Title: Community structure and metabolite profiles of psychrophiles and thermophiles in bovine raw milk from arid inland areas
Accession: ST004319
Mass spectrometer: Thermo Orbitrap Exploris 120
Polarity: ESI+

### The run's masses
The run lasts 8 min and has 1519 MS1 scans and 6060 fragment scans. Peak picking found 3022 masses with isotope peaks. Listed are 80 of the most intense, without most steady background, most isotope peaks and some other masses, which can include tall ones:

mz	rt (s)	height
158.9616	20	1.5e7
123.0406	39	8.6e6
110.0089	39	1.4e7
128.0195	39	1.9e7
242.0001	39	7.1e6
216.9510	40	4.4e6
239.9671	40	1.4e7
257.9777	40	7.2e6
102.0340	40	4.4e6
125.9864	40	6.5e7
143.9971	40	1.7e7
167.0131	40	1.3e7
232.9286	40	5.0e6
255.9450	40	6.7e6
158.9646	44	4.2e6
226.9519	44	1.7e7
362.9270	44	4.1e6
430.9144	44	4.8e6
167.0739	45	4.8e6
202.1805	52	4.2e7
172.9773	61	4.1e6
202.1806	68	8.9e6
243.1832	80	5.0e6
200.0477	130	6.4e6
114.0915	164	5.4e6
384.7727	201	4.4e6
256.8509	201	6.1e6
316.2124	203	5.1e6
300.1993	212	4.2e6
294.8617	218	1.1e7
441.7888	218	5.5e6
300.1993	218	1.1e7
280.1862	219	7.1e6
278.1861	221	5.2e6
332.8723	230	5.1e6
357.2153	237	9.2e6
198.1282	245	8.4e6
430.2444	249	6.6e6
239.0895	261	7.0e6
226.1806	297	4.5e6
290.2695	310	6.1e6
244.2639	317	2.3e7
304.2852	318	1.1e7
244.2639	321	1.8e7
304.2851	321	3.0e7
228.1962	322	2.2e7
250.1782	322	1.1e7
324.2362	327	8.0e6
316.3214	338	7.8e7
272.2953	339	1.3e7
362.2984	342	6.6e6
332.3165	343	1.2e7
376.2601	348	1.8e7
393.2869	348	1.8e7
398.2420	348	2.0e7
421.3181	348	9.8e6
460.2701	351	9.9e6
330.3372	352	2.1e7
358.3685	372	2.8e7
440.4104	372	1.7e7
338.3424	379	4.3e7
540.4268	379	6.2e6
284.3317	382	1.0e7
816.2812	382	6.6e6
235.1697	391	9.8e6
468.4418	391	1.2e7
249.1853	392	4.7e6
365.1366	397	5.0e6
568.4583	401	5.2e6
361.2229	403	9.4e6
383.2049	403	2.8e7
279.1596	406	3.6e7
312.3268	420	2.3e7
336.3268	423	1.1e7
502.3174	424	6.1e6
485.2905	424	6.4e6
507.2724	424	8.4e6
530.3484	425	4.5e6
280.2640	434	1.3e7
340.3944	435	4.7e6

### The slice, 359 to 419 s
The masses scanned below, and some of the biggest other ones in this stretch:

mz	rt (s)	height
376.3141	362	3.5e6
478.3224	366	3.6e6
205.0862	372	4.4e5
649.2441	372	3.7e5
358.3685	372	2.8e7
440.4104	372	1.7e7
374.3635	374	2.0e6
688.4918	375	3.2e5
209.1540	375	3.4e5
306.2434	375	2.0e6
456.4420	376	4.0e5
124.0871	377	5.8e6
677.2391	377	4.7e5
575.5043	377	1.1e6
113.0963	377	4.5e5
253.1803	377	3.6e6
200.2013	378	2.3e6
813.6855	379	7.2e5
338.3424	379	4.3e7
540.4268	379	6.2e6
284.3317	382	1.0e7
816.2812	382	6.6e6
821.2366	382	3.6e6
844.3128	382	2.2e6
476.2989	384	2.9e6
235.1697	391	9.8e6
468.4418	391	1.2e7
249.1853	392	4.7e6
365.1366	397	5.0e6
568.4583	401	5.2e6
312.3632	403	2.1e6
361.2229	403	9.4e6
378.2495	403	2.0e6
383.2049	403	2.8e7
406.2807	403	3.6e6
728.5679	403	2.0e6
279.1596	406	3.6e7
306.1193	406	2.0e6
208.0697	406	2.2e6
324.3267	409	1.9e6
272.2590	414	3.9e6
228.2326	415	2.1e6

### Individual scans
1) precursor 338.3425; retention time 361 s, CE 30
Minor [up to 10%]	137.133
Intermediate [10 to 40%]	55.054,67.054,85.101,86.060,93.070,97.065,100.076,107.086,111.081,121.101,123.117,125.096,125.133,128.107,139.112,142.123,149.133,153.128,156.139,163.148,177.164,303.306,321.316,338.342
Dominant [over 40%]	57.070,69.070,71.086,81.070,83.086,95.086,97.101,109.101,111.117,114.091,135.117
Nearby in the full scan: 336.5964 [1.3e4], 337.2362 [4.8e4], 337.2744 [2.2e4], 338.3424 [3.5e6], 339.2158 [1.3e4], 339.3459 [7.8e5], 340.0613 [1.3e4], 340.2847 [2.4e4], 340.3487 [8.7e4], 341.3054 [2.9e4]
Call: Ion formula C22H44NO+; adduct and structure open. Confidence 1.00. Class: Fatty Acyls.
Peak assignments:
  338.342: C22H44NO+ precursor
  321.316: C22H41O+ (loss of NH3)
  303.306: C22H39+ (loss of H2O + NH3)
  177.164: C13H21+
  163.148: C12H19+
  156.139: C9H18NO+
  153.128: C10H17O+
  149.133: C11H17+
  142.123: C8H16NO+
  139.112: C9H15O+
  137.133: C10H17+
  135.117: C10H15+
  128.107: C7H14NO+
  125.133: C9H17+
  125.096: C8H13O+
  123.117: C9H15+
  121.101: C9H13+
  114.091: C6H12NO+
  111.117: C8H15+
  111.081: C7H11O+
  109.101: C8H13+
  107.086: C8H11+
  100.076: C5H10NO+
  97.101: C7H13+
  97.065: C6H9O+
  95.086: C7H11+
  93.070: C7H9+
  86.060: C4H8NO+
  85.101: C6H13+
  83.086: C6H11+
  81.070: C6H9+
  71.086: C5H11+
  69.070: C5H9+
  67.054: C5H7+
  57.070: C4H9+
  55.054: C4H7+

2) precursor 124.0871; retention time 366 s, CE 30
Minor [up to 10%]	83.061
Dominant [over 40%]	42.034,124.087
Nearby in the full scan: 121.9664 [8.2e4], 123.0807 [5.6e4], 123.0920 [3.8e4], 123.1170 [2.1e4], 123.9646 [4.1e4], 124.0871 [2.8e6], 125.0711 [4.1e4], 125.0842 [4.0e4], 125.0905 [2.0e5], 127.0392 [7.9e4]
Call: Likely formula C6H9N3 ([M+H]+, ion C6H10N3+). Confidence 0.92.
Peak assignments:
  124.087: C6H10N3+ precursor
  83.061: C4H7N2+ (loss of C2H3N)
  42.034: C2H4N+ (loss of C4H6N2)
Ranked candidates for C6H9N3 [M+H]+:
  2,4,6-trimethyl-1,3,5-triazine, Cc1nc(C)nc(C)n1: 0.43
  3,3'-Iminobispropanenitrile, N#CCCNCCC#N: 0.10
  2,5-dimethylpyrimidin-4-amine, Cc1ncc(C)c(N)n1: 0.03
  none of these: 0.44

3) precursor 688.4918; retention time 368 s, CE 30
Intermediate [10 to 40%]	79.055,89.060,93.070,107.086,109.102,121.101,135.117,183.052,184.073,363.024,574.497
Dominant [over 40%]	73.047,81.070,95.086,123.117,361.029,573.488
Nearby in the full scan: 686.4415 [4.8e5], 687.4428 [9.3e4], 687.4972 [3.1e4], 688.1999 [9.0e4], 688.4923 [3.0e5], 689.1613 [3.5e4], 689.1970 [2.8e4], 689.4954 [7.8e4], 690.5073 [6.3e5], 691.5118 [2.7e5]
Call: Ion formula C37H71NO8P+; adduct and structure open. Confidence 0.93. Class: Glycerophospholipids.
Peak assignments:
  574.497: C33H69NO4P+
  184.073: C5H15NO4P+
  135.117: C10H15+
  123.117: C9H15+
  121.101: C9H13+
  109.102: C8H13+
  107.086: C8H11+
  95.086: C7H11+
  93.070: C7H9+
  81.070: C6H9+
  79.055: C6H7+

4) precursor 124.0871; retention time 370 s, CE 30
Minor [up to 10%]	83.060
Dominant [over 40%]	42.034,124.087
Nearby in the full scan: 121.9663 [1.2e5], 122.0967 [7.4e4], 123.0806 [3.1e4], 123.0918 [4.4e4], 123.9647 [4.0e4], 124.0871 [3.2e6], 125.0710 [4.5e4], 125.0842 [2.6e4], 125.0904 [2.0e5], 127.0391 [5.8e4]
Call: Likely formula C6H9N3 ([M+H]+, ion C6H10N3+). Confidence 0.92.
Peak assignments:
  124.087: C6H10N3+ precursor
  83.060: C4H7N2+ (loss of C2H3N)
  42.034: C2H4N+ (loss of C4H6N2)
Ranked candidates for C6H9N3 [M+H]+:
  2,4,6-trimethyl-1,3,5-triazine, Cc1nc(C)nc(C)n1: 0.43
  3,3'-Iminobispropanenitrile, N#CCCNCCC#N: 0.10
  2,5-dimethylpyrimidin-4-amine, Cc1ncc(C)c(N)n1: 0.03
  none of these: 0.44

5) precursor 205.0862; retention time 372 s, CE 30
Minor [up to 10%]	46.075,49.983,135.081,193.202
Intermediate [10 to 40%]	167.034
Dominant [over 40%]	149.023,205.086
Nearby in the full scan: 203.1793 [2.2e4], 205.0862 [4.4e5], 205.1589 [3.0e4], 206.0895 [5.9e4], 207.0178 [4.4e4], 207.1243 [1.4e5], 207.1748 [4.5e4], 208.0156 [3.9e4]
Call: Ion formula C12H13O3+; adduct and structure open. Confidence 1.00.
Peak assignments:
  205.086: C12H13O3+ precursor
  149.023: C8H5O3+ (loss of C4H8)
  135.081: C9H11O+ (loss of C3H2O2)

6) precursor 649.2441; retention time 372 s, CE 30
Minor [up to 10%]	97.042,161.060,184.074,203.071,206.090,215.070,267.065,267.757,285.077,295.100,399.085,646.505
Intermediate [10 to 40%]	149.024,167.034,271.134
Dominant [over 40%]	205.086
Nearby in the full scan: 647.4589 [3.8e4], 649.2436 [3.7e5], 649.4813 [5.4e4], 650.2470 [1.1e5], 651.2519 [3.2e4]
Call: Likely formula C39H36O9 ([M+H]+, ion C39H37O9+). Confidence 0.79. Class: 2-arylbenzofuran flavonoids.
Peak assignments:
  271.134: C17H19O3+
  267.065: C16H11O4+
  215.070: C13H11O3+
  205.086: C12H13O3+
  203.071: C12H11O3+
  167.034: C8H7O4+
  149.024: C8H5O3+
Ranked candidates for C39H36O9 [M+H]+:
  sorocenol H, CC(C)=CCc1c(O)ccc(C(=O)C2C(c3c(O)cc(-c4cc5ccc(O)cc5o4)cc3O)C=C(C)CC2c2ccc(O)cc2O)c1O: 0.46
  CC(C)=CCc1c(O)ccc(C(=O)C2C(c3cc4cc(-c5cc(O)cc(O)c5)oc4cc3O)C=C(C)CC2c2ccc(O)cc2O)c1O: 0.06
  CC(C)=CCc1c(O)ccc(C(=O)C2C(c3cc(O)cc4oc(-c5ccc(O)cc5O)cc34)C=C(C)CC2c2ccc(O)cc2O)c1O: 0.04
  none of these: 0.44

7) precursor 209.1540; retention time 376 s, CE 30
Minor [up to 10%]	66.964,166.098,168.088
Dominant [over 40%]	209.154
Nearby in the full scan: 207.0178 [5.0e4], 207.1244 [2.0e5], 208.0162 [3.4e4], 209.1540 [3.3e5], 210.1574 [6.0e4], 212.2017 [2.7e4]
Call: Tentative composition C13H21O2+.

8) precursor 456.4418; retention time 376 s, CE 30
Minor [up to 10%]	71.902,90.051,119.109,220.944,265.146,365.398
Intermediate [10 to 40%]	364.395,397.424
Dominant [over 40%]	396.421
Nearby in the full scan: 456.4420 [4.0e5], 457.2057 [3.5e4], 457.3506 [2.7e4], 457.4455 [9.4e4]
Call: Likely formula C28H57NO3 ([M+H]+, ion C28H58NO3+). Confidence 0.73.
Peak assignments:
  396.421: C26H54NO+ (loss of C2H4O2)
  364.395: C25H50N+ (loss of C3H8O3)

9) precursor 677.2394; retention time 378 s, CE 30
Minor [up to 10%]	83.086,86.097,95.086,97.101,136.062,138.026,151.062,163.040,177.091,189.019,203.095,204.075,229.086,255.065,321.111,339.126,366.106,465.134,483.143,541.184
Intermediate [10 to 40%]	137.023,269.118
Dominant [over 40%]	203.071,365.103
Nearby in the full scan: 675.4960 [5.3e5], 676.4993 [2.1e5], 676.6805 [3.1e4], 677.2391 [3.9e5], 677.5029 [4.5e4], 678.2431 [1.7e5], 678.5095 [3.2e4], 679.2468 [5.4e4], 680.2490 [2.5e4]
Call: Likely formula C40H36O10 ([M+H]+, ion C40H37O10+). Confidence 0.89.
Peak assignments:
  465.134: C29H21O6+
  365.103: C21H17O6+
  269.118: C17H17O3+
  255.065: C15H11O4+
  203.071: C12H11O3+
  177.091: C11H13O2+
  137.023: C7H5O3+
Ranked candidates for C40H36O10 [M+H]+:
  CC1=CC(c2ccc(O)c(C3Oc4cc(O)ccc4C(=O)C3O)c2)C(C(=O)c2ccc3c(c2O)C=CC(C)(C)O3)C(c2ccc(O)cc2O)C1: 0.09
  CC1=CC(c2c(O)ccc(C(=O)C=Cc3ccc(O)cc3O)c2O)C(C(=O)c2ccc3c(c2O)C=CC(C)(C)O3)C(c2ccc(O)cc2O)C1: 0.07
  none of these: 0.84

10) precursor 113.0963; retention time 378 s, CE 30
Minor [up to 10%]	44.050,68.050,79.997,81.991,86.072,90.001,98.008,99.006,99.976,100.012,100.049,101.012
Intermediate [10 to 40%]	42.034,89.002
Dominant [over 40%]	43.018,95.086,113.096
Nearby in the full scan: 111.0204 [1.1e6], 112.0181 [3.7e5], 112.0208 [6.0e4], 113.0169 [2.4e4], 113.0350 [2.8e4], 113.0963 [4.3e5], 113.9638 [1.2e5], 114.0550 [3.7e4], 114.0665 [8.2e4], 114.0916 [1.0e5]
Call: Likely formula C7H12O ([M+H]+, ion C7H13O+). This spectrum alone may not be enough to confirm it. Confidence 0.70.
Peak assignments:
  113.096: C7H13O+ precursor
  95.086: C7H11+ (loss of H2O)
  43.018: C2H3O+ (loss of C5H10)
Ranked candidates for C7H12O [M+H]+:
  2-methylcyclohexanone, CC1CCCCC1=O: 0.39
  5-Methyl-5-hexen-2-one, C=C(C)CCC(C)=O: 0.09
  5-Hepten-2-one, CC=CCCC(C)=O: 0.05
  none of these: 0.47

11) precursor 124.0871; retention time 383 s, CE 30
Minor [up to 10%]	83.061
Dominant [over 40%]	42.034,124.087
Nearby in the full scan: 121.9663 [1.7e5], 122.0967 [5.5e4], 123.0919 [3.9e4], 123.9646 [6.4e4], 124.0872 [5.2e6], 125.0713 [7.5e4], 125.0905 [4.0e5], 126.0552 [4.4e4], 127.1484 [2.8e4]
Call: Likely formula C6H9N3 ([M+H]+, ion C6H10N3+). Confidence 0.92.
Peak assignments:
  124.087: C6H10N3+ precursor
  83.061: C4H7N2+ (loss of C2H3N)
  42.034: C2H4N+ (loss of C4H6N2)
Ranked candidates for C6H9N3 [M+H]+:
  2,4,6-trimethyl-1,3,5-triazine, Cc1nc(C)nc(C)n1: 0.43
  3,3'-Iminobispropanenitrile, N#CCCNCCC#N: 0.10
  2,5-dimethylpyrimidin-4-amine, Cc1ncc(C)c(N)n1: 0.03
  none of these: 0.44

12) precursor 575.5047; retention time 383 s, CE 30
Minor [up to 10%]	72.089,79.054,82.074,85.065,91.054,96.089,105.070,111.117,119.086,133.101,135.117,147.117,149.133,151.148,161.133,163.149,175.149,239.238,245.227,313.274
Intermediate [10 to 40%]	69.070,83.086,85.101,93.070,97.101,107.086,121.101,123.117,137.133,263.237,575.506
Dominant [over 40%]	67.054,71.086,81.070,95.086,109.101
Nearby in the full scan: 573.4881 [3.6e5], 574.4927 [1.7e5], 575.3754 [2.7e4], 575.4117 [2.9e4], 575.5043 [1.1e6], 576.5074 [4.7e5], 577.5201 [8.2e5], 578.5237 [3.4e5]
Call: Ion formula C37H67O4+; adduct and structure open. Confidence 1.00. Class: Glycerolipids.
Peak assignments:
  575.506: C37H67O4+ precursor
  313.274: C19H37O3+
  263.237: C18H31O+
  175.149: C13H19+
  163.149: C12H19+
  161.133: C12H17+
  151.148: C11H19+
  149.133: C11H17+
  147.117: C11H15+
  137.133: C10H17+
  135.117: C10H15+
  133.101: C10H13+
  123.117: C9H15+
  121.101: C9H13+
  119.086: C9H11+
  111.117: C8H15+
  109.101: C8H13+
  107.086: C8H11+
  105.070: C8H9+
  97.101: C7H13+
  95.086: C7H11+
  93.070: C7H9+
  91.054: C7H7+
  85.101: C6H13+
  83.086: C6H11+
  81.070: C6H9+
  79.054: C6H7+
  71.086: C5H11+
  69.070: C5H9+
  67.054: C5H7+

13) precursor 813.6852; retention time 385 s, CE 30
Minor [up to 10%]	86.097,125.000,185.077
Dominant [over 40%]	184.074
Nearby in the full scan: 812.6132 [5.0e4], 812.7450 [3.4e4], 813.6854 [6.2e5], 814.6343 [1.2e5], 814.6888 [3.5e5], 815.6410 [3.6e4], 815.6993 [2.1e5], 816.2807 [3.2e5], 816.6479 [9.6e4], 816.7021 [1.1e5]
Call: [M+H]+ of SM 42:2;O2, C47H93N2O6P. Confidence 0.98.
Peak assignments:
  184.074: C5H15NO4P+
  86.097: C5H12N+

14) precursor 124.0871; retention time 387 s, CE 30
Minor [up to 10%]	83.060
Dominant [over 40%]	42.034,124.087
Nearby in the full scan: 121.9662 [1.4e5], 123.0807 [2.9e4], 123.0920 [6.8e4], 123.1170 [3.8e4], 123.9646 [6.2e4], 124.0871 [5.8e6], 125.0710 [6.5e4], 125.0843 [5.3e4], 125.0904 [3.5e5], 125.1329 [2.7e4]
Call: Likely formula C6H9N3 ([M+H]+, ion C6H10N3+). Confidence 0.92.
Peak assignments:
  124.087: C6H10N3+ precursor
  83.060: C4H7N2+ (loss of C2H3N)
  42.034: C2H4N+ (loss of C4H6N2)
Ranked candidates for C6H9N3 [M+H]+:
  2,4,6-trimethyl-1,3,5-triazine, Cc1nc(C)nc(C)n1: 0.43
  3,3'-Iminobispropanenitrile, N#CCCNCCC#N: 0.10
  2,5-dimethylpyrimidin-4-amine, Cc1ncc(C)c(N)n1: 0.03
  none of these: 0.44

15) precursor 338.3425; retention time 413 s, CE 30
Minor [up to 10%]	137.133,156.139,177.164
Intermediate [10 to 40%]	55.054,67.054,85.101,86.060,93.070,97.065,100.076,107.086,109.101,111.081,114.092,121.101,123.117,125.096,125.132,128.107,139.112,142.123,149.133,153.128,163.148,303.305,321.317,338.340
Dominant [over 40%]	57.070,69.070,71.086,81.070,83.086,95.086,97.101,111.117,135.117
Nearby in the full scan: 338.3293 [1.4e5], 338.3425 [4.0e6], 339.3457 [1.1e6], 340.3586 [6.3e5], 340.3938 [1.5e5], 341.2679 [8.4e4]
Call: Likely formula C22H43NO ([M+H]+, ion C22H44NO+). Confidence 0.94. Class: Fatty Acyls.
Peak assignments:
  338.340: C22H44NO+ precursor
  321.317: C22H41O+ (loss of NH3)
  303.305: C22H39+ (loss of H2O + NH3)
  177.164: C13H21+
  163.148: C12H19+
  156.139: C9H18NO+
  153.128: C10H17O+
  149.133: C11H17+
  142.123: C8H16NO+
  139.112: C9H15O+
  137.133: C10H17+
  135.117: C10H15+
  128.107: C7H14NO+
  125.132: C9H17+
  125.096: C8H13O+
  123.117: C9H15+
  121.101: C9H13+
  114.092: C6H12NO+
  111.117: C8H15+
  111.081: C7H11O+
  109.101: C8H13+
  107.086: C8H11+
  100.076: C5H10NO+
  97.101: C7H13+
  97.065: C6H9O+
  95.086: C7H11+
  93.070: C7H9+
  86.060: C4H8NO+
  85.101: C6H13+
  83.086: C6H11+
  81.070: C6H9+
  71.086: C5H11+
  69.070: C5H9+
  67.054: C5H7+
  57.070: C4H9+
  55.054: C4H7+

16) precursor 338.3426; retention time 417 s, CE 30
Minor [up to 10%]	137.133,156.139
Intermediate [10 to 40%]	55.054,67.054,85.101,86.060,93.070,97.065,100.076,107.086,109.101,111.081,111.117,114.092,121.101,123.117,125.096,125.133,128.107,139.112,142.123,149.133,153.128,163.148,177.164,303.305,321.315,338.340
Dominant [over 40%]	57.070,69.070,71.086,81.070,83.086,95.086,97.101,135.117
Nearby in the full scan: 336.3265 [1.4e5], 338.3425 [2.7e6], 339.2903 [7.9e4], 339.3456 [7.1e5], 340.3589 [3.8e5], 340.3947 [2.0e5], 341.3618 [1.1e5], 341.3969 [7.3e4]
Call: Likely formula C22H43NO ([M+H]+, ion C22H44NO+). Confidence 0.94. Class: Fatty Acyls.
Peak assignments:
  338.340: C22H44NO+ precursor
  321.315: C22H41O+ (loss of NH3)
  303.305: C22H39+ (loss of H2O + NH3)
  177.164: C13H21+
  163.148: C12H19+
  156.139: C9H18NO+
  153.128: C10H17O+
  149.133: C11H17+
  142.123: C8H16NO+
  139.112: C9H15O+
  137.133: C10H17+
  135.117: C10H15+
  128.107: C7H14NO+
  125.133: C9H17+
  125.096: C8H13O+
  123.117: C9H15+
  121.101: C9H13+
  114.092: C6H12NO+
  111.117: C8H15+
  111.081: C7H11O+
  109.101: C8H13+
  107.086: C8H11+
  100.076: C5H10NO+
  97.101: C7H13+
  97.065: C6H9O+
  95.086: C7H11+
  93.070: C7H9+
  86.060: C4H8NO+
  85.101: C6H13+
  83.086: C6H11+
  81.070: C6H9+
  71.086: C5H11+
  69.070: C5H9+
  67.054: C5H7+
  57.070: C4H9+
  55.054: C4H7+

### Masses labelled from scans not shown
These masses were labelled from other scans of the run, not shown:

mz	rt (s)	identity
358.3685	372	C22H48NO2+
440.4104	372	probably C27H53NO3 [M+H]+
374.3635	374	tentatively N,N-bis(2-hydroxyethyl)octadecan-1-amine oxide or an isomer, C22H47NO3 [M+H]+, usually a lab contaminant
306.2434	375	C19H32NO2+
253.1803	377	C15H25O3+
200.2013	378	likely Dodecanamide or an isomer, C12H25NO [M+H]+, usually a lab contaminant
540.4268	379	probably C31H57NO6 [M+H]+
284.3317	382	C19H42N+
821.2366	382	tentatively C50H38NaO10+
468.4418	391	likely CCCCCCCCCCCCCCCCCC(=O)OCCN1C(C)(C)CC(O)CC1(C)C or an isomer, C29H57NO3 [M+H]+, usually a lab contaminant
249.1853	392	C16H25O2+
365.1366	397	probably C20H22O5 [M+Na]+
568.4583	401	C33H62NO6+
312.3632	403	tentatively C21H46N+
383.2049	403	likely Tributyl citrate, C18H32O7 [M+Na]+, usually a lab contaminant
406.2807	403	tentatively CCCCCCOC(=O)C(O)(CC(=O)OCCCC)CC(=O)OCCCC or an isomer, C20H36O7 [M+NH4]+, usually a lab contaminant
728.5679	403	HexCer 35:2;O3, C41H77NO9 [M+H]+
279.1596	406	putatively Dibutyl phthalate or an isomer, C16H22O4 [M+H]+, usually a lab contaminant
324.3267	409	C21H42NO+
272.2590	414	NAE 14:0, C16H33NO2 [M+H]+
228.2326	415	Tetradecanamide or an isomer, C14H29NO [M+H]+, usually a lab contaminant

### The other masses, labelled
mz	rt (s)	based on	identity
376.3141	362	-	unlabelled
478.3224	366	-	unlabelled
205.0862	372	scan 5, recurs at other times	C12H13O3+ (perhaps background, or a peak's tail)
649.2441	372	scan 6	probably C39H36O9 [M+H]+
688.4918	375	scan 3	C37H71NO8P+
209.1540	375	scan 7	tentatively C13H21O2+
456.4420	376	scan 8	probably C28H57NO3 [M+H]+
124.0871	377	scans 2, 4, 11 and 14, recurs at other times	probably C6H9N3 [M+H]+ (perhaps background, or a peak's tail)
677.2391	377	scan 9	probably C40H36O10 [M+H]+
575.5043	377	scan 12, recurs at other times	C37H67O4+ (perhaps background, or a peak's tail)
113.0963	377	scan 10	probably C7H12O [M+H]+
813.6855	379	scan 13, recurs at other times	SM 42:2;O2, C47H93N2O6P [M+H]+ (perhaps background, or a peak's tail)
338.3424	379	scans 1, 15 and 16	probably C22H43NO [M+H]+
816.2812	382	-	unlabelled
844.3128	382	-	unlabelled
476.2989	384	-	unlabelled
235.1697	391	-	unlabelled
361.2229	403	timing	probably [M+H]+ of the molecule that gives 383.2049 (likely Tributyl citrate), usually a lab contaminant
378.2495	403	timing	probably [M+NH4]+ of the molecule that gives 383.2049 (likely Tributyl citrate), usually a lab contaminant
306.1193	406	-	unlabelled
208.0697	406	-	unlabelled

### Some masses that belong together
- At 403 s, 3 masses probably come from one molecule, likely Tributyl citrate (C18H32O7), usually a lab contaminant: 383.2049 [M+Na]+, 361.2229 [M+H]+ and 378.2495 [M+NH4]+.